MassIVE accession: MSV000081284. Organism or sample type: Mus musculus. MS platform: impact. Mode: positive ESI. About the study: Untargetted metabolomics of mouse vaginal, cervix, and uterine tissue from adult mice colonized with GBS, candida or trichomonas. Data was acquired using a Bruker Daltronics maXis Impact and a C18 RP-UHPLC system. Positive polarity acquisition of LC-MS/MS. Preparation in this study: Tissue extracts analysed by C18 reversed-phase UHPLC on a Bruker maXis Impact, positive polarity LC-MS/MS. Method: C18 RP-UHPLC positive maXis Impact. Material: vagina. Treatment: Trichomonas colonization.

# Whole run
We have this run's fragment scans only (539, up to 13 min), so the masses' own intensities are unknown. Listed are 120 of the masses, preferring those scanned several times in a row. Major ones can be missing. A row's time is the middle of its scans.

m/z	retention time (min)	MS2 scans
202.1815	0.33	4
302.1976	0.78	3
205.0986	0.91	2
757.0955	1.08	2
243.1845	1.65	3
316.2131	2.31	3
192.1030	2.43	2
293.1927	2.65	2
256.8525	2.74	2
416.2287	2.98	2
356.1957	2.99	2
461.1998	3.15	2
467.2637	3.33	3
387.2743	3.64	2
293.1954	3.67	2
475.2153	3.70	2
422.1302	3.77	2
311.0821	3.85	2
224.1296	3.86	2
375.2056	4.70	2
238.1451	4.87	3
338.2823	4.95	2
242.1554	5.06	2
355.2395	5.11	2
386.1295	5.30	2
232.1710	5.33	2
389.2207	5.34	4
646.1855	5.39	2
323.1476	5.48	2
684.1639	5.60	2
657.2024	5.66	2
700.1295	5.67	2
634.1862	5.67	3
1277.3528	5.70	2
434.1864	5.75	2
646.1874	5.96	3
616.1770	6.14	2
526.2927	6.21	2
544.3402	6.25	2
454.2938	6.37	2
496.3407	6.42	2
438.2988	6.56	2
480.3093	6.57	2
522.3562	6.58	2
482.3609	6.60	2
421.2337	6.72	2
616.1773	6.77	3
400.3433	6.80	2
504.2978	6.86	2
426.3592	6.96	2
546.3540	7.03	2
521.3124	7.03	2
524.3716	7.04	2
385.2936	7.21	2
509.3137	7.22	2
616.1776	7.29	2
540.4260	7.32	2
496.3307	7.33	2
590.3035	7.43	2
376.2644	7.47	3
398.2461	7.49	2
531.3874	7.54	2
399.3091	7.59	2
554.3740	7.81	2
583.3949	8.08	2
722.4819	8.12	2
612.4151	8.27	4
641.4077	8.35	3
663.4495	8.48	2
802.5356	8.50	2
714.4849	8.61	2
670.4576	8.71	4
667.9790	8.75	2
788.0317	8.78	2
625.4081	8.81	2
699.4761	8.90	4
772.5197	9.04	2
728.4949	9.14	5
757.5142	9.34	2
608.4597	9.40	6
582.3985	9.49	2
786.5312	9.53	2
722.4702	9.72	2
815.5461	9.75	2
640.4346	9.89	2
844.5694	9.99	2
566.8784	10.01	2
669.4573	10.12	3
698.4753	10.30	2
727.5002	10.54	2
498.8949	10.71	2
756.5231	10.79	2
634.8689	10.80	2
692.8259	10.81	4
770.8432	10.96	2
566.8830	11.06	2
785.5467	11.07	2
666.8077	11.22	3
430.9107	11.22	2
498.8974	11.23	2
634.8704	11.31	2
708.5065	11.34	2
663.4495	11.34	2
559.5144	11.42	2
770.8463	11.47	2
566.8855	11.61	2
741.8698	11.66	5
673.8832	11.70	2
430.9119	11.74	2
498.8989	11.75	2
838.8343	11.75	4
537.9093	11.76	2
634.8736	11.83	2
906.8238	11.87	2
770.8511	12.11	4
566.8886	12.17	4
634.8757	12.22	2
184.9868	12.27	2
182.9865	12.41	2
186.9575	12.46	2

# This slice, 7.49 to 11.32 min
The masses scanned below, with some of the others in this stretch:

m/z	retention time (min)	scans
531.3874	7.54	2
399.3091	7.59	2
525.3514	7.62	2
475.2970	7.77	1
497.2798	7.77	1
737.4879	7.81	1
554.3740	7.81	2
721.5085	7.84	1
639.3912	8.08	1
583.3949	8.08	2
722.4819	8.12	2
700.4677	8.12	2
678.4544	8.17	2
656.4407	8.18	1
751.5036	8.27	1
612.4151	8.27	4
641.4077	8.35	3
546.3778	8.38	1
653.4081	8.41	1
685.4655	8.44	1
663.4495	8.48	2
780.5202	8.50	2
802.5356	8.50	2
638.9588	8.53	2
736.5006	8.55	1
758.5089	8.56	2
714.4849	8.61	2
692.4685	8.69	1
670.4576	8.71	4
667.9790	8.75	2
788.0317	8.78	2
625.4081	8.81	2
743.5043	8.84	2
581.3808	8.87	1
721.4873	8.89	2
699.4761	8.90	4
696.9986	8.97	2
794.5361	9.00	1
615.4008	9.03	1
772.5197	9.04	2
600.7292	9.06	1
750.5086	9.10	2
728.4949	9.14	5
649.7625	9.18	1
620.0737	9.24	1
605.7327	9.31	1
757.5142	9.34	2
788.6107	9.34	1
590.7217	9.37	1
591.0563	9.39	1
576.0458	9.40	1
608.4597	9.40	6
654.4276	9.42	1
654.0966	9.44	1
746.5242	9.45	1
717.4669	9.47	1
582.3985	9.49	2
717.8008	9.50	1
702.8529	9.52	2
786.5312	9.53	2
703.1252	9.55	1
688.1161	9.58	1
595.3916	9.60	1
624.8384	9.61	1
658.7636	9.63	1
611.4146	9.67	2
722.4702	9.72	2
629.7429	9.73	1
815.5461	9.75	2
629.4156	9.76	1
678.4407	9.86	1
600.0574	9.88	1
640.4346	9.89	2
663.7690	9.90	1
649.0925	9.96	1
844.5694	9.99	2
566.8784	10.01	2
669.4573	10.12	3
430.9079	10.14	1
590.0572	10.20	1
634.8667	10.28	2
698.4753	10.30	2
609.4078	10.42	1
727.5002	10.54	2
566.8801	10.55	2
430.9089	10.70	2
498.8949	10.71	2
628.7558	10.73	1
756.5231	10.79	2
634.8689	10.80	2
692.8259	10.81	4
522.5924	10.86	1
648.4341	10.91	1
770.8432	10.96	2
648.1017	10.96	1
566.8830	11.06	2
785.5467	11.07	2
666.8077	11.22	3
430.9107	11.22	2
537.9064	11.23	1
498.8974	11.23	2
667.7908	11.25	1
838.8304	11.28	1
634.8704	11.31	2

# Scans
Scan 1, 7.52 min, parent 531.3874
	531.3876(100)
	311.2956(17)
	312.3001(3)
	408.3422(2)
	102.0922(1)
Best ion formula, uncertain: C27H56NaO8+. Estimated probability 0.73. Likely class: Organooxygen compounds. Another ion of the same compound would help confirm this.
Peak assignments:
- 311.2956 C20H39O2+
- 531.3876 C27H56NaO8+ (precursor)

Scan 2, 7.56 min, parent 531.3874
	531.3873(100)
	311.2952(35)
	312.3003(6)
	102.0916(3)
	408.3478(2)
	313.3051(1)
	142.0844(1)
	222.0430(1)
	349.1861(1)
Ion C27H56NaO8+, likely [M+Na]+ of C27H56O8; structure open. Estimated probability 0.71. Likely class: Organooxygen compounds. Another ion of the same compound would help confirm this.
Peak assignments:
- 311.2952 C20H39O2+
- 531.3873 C27H56NaO8+ (precursor)

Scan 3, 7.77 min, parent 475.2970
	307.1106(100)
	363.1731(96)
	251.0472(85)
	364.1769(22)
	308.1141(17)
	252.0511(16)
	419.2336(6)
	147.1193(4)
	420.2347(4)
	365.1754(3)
[M+H]+ of C28H43O4P; best candidate, uncertain: bis(2,4-ditert-butylphenyl) hydrogen phosphate, CC(C)(C)c1ccc(OP(=O)(O)Oc2ccc(C(C)(C)C)cc2C(C)(C)C)c(C(C)(C)C)c1. Estimated probability 0.57. Likely class: Organic phosphoric acids and derivatives.
Possible structures for C28H43O4P [M+H]+ (probability):
- bis(2,4-ditert-butylphenyl) hydrogen phosphate, CC(C)(C)c1ccc(OP(=O)(O)Oc2ccc(C(C)(C)C)cc2C(C)(C)C)c(C(C)(C)C)c1: 0.57
- other: 0.43
Peak assignments:
- 147.1193 C11H15+
- 251.0472 C12H12O4P+
- 307.1106 C16H20O4P+ loss of C12H24
- 363.1731 C20H28O4P+ loss of C8H16

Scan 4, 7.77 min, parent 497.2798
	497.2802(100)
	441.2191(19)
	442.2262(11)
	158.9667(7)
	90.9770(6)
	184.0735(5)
Comes out with scan 3, and together they fit one molecule, C28H43O4P, as [M+H]+ there and [M+Na]+ here. Going by this scan only: [M+H]+ of C24H40N4O5S; best candidate, uncertain: Cc1c(C)c(S(=O)(=O)NC(N)=NCCCC(N)C(=O)OC(C)(C)C)c(C)c2c1OC(C)(C)CC2. A better scan would help confirm this. Estimated probability 0.53.
Possible structures for C24H40N4O5S [M+H]+ (probability):
- Cc1c(C)c(S(=O)(=O)NC(N)=NCCCC(N)C(=O)OC(C)(C)C)c(C)c2c1OC(C)(C)CC2: 0.53
- other: 0.47
Peak assignments:
- 441.2191 C20H33N4O5S+ loss of C4H8
- 497.2802 C24H41N4O5S+ (precursor)

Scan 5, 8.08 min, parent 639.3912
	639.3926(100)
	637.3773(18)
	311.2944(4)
Best ion formula, uncertain: C36H56NaO8+. A better scan would help confirm this.

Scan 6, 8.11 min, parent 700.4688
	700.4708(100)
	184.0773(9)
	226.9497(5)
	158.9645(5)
Best ion formula, uncertain: C36H72KNO7P+. Another ion of the same compound would help confirm this. Estimated probability 0.74.
Peak assignments:
- 184.0773 C12H10NO+
- 700.4708 C36H72KNO7P+ (precursor)

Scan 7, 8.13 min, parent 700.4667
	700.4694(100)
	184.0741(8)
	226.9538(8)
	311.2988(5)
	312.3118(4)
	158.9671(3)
Best ion formula, uncertain: C36H72KNO7P+. Another ion of the same compound would help confirm this. Estimated probability 0.80.
Peak assignments:
- 226.9538 C6H5KO5P+
- 311.2988 C20H39O2+
- 700.4694 C36H72KNO7P+ (precursor)

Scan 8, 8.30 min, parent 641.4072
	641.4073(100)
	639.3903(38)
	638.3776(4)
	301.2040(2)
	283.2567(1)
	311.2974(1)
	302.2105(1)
Best ion formula, uncertain: C36H58NaO8+. A better scan would help confirm this.

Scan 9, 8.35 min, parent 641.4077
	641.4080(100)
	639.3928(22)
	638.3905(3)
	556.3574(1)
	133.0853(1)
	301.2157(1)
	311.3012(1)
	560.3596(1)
Best ion formula, uncertain: C36H58NaO8+. A better scan would help confirm this.

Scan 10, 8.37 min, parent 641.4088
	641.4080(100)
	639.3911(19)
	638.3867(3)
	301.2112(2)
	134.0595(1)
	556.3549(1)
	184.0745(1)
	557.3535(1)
Best ion formula, uncertain: C36H58NaO8+. A better scan would help confirm this.

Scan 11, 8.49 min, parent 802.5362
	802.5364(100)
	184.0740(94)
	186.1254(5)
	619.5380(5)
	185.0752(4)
Likely the lipid PC 38:8 (C46H76NO8P, [M+H]+). Estimated probability 0.78.
Peak assignments:
- 184.0740 C5H15NO4P+
- 802.5364 C46H77NO8P+ (precursor)

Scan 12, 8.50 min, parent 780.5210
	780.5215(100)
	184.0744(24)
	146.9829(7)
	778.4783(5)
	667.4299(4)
A weak lead: PS O-37:6, C43H74NO9P, [M+H]+. Estimated probability 0.64.
Peak assignments:
- 184.0744 C5H15NO4P+
- 780.5215 C43H75NO9P+ (precursor)

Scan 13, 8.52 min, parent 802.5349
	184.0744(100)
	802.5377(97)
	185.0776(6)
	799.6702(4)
Likely the lipid PC 38:8 (C46H76NO8P, [M+H]+). Estimated probability 0.78.
Peak assignments:
- 184.0744 C5H15NO4P+
- 802.5377 C46H77NO8P+ (precursor)

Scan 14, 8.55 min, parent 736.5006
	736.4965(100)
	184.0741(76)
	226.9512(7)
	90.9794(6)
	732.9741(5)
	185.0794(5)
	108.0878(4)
Best ion formula, uncertain: C41H71NO8P+. A better scan would help confirm this. Estimated probability 0.87.
Peak assignments:
- 184.0741 C5H15NO4P+
- 736.4965 C41H71NO8P+ (precursor)

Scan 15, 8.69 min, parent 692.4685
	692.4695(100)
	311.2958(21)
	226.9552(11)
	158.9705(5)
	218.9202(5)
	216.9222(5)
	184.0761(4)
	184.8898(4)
Best ion formula, uncertain: C39H67NO7P+. A better scan would help confirm this. Estimated probability 0.87.
Peak assignments:
- 158.9705 CH4O7P+
- 311.2958 C20H39O2+
- 692.4695 C39H67NO7P+ (precursor)

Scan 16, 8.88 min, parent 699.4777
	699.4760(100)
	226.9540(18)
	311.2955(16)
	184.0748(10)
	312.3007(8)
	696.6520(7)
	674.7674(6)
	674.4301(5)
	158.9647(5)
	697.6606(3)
Best ion formula, uncertain: C37H68N2O8P+. A better scan would help confirm this.

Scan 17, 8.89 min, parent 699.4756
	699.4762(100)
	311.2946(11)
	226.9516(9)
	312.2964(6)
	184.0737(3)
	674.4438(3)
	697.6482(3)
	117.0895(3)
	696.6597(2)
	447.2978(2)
Best ion formula, uncertain: C37H68N2O8P+.
Peak assignments:
- 184.0737 C5H15NO4P+
- 311.2946 C20H39O2+
- 699.4762 C37H68N2O8P+ (precursor)

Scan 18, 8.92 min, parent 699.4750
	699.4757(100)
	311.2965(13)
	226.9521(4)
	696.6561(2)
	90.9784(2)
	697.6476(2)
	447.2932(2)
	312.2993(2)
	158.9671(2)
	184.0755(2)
Best ion formula, uncertain: C37H68N2O8P+.
Peak assignments:
- 311.2965 C20H39O2+
- 699.4757 C37H68N2O8P+ (precursor)

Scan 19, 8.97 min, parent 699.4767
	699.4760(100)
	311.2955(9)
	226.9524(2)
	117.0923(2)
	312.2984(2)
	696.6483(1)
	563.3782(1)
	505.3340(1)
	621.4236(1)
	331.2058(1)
Best ion formula, uncertain: C37H68N2O8P+.
Peak assignments:
- 117.0923 C6H13O2+
- 311.2955 C20H39O2+
- 621.4236 C31H62N2O8P+ loss of C6H6
- 699.4760 C37H68N2O8P+ (precursor)

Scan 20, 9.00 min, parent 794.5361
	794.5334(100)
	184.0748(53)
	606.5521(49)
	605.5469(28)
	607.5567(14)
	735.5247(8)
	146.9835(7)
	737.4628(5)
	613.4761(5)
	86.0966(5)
Best ion formula, uncertain: C44H77NO9P+. Estimated probability 0.50.
Peak assignments:
- 86.0966 C5H12N+
- 184.0748 C5H15NO4P+
- 606.5521 C38H72NO4+ loss of C6H5O5P
- 794.5334 C44H77NO9P+ (precursor)

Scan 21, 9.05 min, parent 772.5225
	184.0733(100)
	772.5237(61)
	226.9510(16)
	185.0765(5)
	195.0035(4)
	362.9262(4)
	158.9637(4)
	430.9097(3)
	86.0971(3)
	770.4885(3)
Best ion formula, uncertain: C43H76NNaO7P+. Another ion of the same compound would help confirm this. Estimated probability 0.75.
Peak assignments:
- 195.0035 C3H9NaO6P+
- 772.5237 C43H76NNaO7P+ (precursor)

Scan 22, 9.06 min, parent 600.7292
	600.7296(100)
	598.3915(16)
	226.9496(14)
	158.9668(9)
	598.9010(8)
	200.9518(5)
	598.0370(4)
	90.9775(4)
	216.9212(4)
Likely inorganic or metal-containing ion. Estimated probability 0.80.

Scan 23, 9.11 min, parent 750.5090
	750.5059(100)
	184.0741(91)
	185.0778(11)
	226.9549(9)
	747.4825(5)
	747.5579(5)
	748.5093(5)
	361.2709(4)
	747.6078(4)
Lipid: PC 34:6 (C42H72NO8P, [M+H]+).
Peak assignments:
- 184.0741 C5H15NO4P+
- 750.5059 C42H73NO8P+ (precursor)

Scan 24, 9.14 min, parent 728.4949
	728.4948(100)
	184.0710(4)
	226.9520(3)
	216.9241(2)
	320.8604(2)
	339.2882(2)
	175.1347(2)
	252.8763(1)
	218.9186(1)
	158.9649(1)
Best ion formula, uncertain: C39H71NO9P+. A better scan would help confirm this.

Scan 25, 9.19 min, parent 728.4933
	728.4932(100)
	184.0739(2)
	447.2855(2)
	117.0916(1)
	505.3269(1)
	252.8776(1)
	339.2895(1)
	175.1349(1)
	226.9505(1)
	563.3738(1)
A weak lead: PS O-33:4, C39H70NO9P, [M+H]+. A better scan would help confirm this. Estimated probability 0.66.
Peak assignments:
- 117.0916 C6H13O2+
- 175.1349 C9H19O3+
- 184.0739 C5H15NO4P+
- 339.2895 C21H39O3+
- 728.4932 C39H71NO9P+ (precursor)

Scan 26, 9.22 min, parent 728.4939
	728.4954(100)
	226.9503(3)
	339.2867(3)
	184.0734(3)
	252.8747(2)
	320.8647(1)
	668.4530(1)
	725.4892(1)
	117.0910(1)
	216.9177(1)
Best ion formula, uncertain: C39H71NO9P+. A better scan would help confirm this.

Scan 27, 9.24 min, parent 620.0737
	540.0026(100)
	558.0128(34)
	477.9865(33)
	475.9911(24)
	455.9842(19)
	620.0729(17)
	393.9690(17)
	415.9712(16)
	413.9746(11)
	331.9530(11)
Likely inorganic or metal-containing ion. Estimated probability 0.80.

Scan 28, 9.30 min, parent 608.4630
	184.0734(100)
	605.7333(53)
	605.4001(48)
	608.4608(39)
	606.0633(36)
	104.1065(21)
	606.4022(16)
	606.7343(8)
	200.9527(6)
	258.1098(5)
Composition C32H67NO7P+; not identified further. A better scan would help confirm this.

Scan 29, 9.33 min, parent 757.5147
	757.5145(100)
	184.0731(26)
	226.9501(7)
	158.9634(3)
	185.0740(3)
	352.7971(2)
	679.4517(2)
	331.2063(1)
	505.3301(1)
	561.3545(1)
A weak lead: PS O-34:5, C40H70NO9P, [M+NH4]+. A better scan would help confirm this. Estimated probability 0.68.
Peak assignments:
- 184.0731 C5H15NO4P+
- 561.3545 C29H54O8P+ loss of C11H20N2O
- 679.4517 C37H64N2O7P+
- 757.5145 C40H74N2O9P+ (precursor)

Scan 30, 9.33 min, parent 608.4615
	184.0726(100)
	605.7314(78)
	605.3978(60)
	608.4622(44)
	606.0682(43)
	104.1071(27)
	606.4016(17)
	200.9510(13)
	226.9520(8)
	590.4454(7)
Composition C32H67NO7P+; not identified further. A better scan would help confirm this. Much of the strong signal is not assigned to this ion.

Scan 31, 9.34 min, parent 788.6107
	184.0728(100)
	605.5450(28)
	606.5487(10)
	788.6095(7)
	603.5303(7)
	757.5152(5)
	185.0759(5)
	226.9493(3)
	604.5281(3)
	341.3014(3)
Ion C44H87NO8P+, likely [M+H]+ of C44H86NO8P; structure open. Estimated probability 0.90. Likely class: Glycerophospholipids.

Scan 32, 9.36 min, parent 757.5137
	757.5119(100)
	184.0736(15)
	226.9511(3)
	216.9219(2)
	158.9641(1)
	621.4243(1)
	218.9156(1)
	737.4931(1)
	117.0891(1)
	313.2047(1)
A weak lead: PS O-34:5, C40H70NO9P, [M+NH4]+. A better scan would help confirm this. Estimated probability 0.65.
Peak assignments:
- 184.0736 C5H15NO4P+
- 621.4243 C31H62N2O8P+ loss of C9H12O
- 757.5119 C40H74N2O9P+ (precursor)

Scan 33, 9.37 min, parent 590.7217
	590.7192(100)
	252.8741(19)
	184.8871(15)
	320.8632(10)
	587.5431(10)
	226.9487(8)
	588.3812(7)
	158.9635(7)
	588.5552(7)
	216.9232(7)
Likely inorganic or metal-containing ion. Estimated probability 0.80.

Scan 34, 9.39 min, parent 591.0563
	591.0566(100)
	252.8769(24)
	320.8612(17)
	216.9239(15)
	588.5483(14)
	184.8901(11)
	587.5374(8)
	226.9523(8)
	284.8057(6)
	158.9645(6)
Likely inorganic or metal-containing ion. A better scan would help confirm this. Estimated probability 0.78.

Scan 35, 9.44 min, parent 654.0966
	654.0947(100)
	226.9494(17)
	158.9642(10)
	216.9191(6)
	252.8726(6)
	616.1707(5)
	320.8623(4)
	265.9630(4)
Likely inorganic or metal-containing ion. A better scan would help confirm this. Estimated probability 0.78.

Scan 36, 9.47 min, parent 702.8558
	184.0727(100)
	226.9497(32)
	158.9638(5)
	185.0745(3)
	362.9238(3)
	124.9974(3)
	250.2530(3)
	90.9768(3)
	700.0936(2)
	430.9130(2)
Probably not a sample metabolite as such: salt cluster ion, C7H14O21P2Na9+. A better scan would help confirm this. Estimated probability 0.80.

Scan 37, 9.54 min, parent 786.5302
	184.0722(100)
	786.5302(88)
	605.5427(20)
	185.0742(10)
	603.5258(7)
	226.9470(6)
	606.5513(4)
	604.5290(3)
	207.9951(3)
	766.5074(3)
Best ion formula, uncertain: C42H77NO10P+.

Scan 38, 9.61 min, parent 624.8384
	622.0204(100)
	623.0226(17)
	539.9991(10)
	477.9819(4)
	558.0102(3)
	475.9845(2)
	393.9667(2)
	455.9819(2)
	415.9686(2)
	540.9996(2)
Likely inorganic or metal-containing ion. Estimated probability 0.80.

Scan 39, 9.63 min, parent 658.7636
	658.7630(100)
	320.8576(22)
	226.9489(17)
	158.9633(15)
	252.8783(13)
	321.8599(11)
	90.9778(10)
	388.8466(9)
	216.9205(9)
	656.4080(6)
Likely inorganic or metal-containing ion. Estimated probability 0.80.

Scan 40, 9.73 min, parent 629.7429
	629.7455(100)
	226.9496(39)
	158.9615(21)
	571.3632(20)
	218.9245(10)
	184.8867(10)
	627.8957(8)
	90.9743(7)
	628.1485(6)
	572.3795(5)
Likely inorganic or metal-containing ion. Estimated probability 0.80.

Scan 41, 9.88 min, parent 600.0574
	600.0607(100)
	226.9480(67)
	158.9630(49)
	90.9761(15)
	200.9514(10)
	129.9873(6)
Likely inorganic or metal-containing ion. A better scan would help confirm this. Estimated probability 0.78.

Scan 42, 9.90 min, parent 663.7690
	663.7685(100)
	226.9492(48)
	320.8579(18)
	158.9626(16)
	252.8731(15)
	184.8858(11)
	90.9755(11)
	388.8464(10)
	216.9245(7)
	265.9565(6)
Likely inorganic or metal-containing ion. Estimated probability 0.80.

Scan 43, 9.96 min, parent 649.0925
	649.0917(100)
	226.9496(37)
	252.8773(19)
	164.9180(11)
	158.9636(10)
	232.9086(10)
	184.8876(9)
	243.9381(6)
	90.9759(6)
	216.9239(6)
Likely inorganic or metal-containing ion. Estimated probability 0.80.

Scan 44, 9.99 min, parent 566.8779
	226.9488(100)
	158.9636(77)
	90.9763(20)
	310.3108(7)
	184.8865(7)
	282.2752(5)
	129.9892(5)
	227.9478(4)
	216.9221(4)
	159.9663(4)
Likely inorganic or metal-containing ion. Estimated probability 0.80.

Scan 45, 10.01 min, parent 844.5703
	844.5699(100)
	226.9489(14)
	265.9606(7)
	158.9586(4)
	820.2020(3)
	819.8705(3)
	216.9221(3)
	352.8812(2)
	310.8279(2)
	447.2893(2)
Best ion formula, uncertain: C45H83NO11P+. A better scan would help confirm this.

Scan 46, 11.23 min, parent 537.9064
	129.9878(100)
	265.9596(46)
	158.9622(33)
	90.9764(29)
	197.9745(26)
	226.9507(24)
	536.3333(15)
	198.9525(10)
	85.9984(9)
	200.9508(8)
Likely inorganic or metal-containing ion. Estimated probability 0.80.

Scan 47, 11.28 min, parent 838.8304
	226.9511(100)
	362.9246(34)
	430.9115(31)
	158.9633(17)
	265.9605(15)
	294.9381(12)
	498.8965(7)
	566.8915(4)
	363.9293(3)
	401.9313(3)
Probably not a sample metabolite as such: salt cluster ion, C9H8O17F12P2Na7+. Estimated probability 0.76.

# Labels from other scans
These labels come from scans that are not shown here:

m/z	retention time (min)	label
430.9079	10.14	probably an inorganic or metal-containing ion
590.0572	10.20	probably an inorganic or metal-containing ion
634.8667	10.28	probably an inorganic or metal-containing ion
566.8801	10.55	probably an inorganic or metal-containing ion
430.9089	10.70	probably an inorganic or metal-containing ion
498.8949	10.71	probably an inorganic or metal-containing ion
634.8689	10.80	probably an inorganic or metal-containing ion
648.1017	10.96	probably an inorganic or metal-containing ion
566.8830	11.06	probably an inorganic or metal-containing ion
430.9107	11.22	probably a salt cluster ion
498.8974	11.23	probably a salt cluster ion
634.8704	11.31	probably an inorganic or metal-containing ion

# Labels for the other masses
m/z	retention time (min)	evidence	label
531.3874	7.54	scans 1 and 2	probably C27H56O8 [M+Na]+
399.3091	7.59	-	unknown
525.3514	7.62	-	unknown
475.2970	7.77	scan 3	tentatively bis(2,4-ditert-butylphenyl) hydrogen phosphate, C28H43O4P [M+H]+, usually a lab contaminant
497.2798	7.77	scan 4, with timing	tentatively Cc1c(C)c(S(=O)(=O)NC(N)=NCCCC(N)C(=O)OC(C)(C)C)c(C)c2c1OC(C)(C)CC2, C24H40N4O5S [M+H]+, though it may just be [M+Na]+ of the molecule that gives 475.2970 (C28H43O4P), usually a lab contaminant
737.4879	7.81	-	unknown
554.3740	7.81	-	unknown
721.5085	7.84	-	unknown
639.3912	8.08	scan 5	tentatively C36H56NaO8+
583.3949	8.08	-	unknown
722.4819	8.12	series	probably a PEG-type polymer or detergent, in a series with steps of C2H4O
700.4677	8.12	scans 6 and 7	tentatively C36H72KNO7P+, in a PEG-type series, so probably a contaminant
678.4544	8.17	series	probably a PEG-type polymer or detergent, in a series with steps of C2H4O
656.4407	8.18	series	probably a PEG-type polymer or detergent, in a series with steps of C2H4O
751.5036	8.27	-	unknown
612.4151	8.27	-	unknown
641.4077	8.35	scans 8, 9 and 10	tentatively C36H58NaO8+
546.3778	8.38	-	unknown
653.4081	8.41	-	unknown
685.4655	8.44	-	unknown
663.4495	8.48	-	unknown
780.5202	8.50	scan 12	tentatively PS O-37:6, C43H74NO9P [M+H]+, though it lies in a PEG-type series
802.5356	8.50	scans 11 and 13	likely PC 38:8, C46H76NO8P [M+H]+, though it lies in a PEG-type series
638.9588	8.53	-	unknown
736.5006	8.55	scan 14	tentatively C41H71NO8P+, in a PEG-type series, so probably a contaminant
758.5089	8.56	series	probably a PEG-type polymer or detergent, in a series with steps of C2H4O
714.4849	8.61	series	probably a PEG-type polymer or detergent, in a series with steps of C2H4O
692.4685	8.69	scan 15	tentatively C39H67NO7P+, in a PEG-type series, so probably a contaminant
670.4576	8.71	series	probably a PEG-type polymer or detergent, in a series with steps of C2H4O
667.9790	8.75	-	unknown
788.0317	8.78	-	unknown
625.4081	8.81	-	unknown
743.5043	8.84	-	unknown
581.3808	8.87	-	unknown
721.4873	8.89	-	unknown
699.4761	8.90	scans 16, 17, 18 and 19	tentatively C37H68N2O8P+
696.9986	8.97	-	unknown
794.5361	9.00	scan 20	tentatively C44H77NO9P+
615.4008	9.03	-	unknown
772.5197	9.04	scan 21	tentatively C43H76NNaO7P+
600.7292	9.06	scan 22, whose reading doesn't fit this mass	unknown
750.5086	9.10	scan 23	PC 34:6, C42H72NO8P [M+H]+
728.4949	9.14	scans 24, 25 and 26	tentatively PS O-33:4, C39H70NO9P [M+H]+
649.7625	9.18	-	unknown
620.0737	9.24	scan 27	probably an inorganic or metal-containing ion
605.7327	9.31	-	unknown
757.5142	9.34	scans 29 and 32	tentatively PS O-34:5, C40H70NO9P [M+NH4]+
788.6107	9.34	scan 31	probably C44H86NO8P [M+H]+
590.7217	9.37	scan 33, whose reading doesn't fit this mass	unknown
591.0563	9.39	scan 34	probably an inorganic or metal-containing ion
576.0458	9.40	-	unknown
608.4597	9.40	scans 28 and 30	probably C32H67NO7P+
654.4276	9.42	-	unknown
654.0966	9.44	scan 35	probably an inorganic or metal-containing ion
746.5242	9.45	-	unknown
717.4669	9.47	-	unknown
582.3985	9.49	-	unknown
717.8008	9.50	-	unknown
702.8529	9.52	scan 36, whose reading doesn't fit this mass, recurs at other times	unknown (perhaps background, or a peak's tail)
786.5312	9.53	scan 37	tentatively C42H77NO10P+
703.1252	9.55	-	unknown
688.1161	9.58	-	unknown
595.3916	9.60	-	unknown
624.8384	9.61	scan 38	probably an inorganic or metal-containing ion
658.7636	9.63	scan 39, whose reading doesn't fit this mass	unknown
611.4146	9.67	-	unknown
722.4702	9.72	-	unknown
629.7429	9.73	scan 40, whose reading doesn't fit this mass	unknown
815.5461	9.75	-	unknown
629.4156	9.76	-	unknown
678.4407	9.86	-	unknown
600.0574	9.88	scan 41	probably an inorganic or metal-containing ion
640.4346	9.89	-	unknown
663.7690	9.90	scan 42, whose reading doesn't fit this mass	unknown
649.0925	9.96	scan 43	probably an inorganic or metal-containing ion
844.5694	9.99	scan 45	tentatively C45H83NO11P+
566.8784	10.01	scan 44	probably an inorganic or metal-containing ion
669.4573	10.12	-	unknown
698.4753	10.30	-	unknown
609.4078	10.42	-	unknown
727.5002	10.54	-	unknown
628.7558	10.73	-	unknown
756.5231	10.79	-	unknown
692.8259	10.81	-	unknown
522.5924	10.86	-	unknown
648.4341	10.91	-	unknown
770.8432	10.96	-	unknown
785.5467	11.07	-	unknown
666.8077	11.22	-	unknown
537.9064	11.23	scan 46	probably an inorganic or metal-containing ion
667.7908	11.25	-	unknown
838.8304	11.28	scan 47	probably a salt cluster ion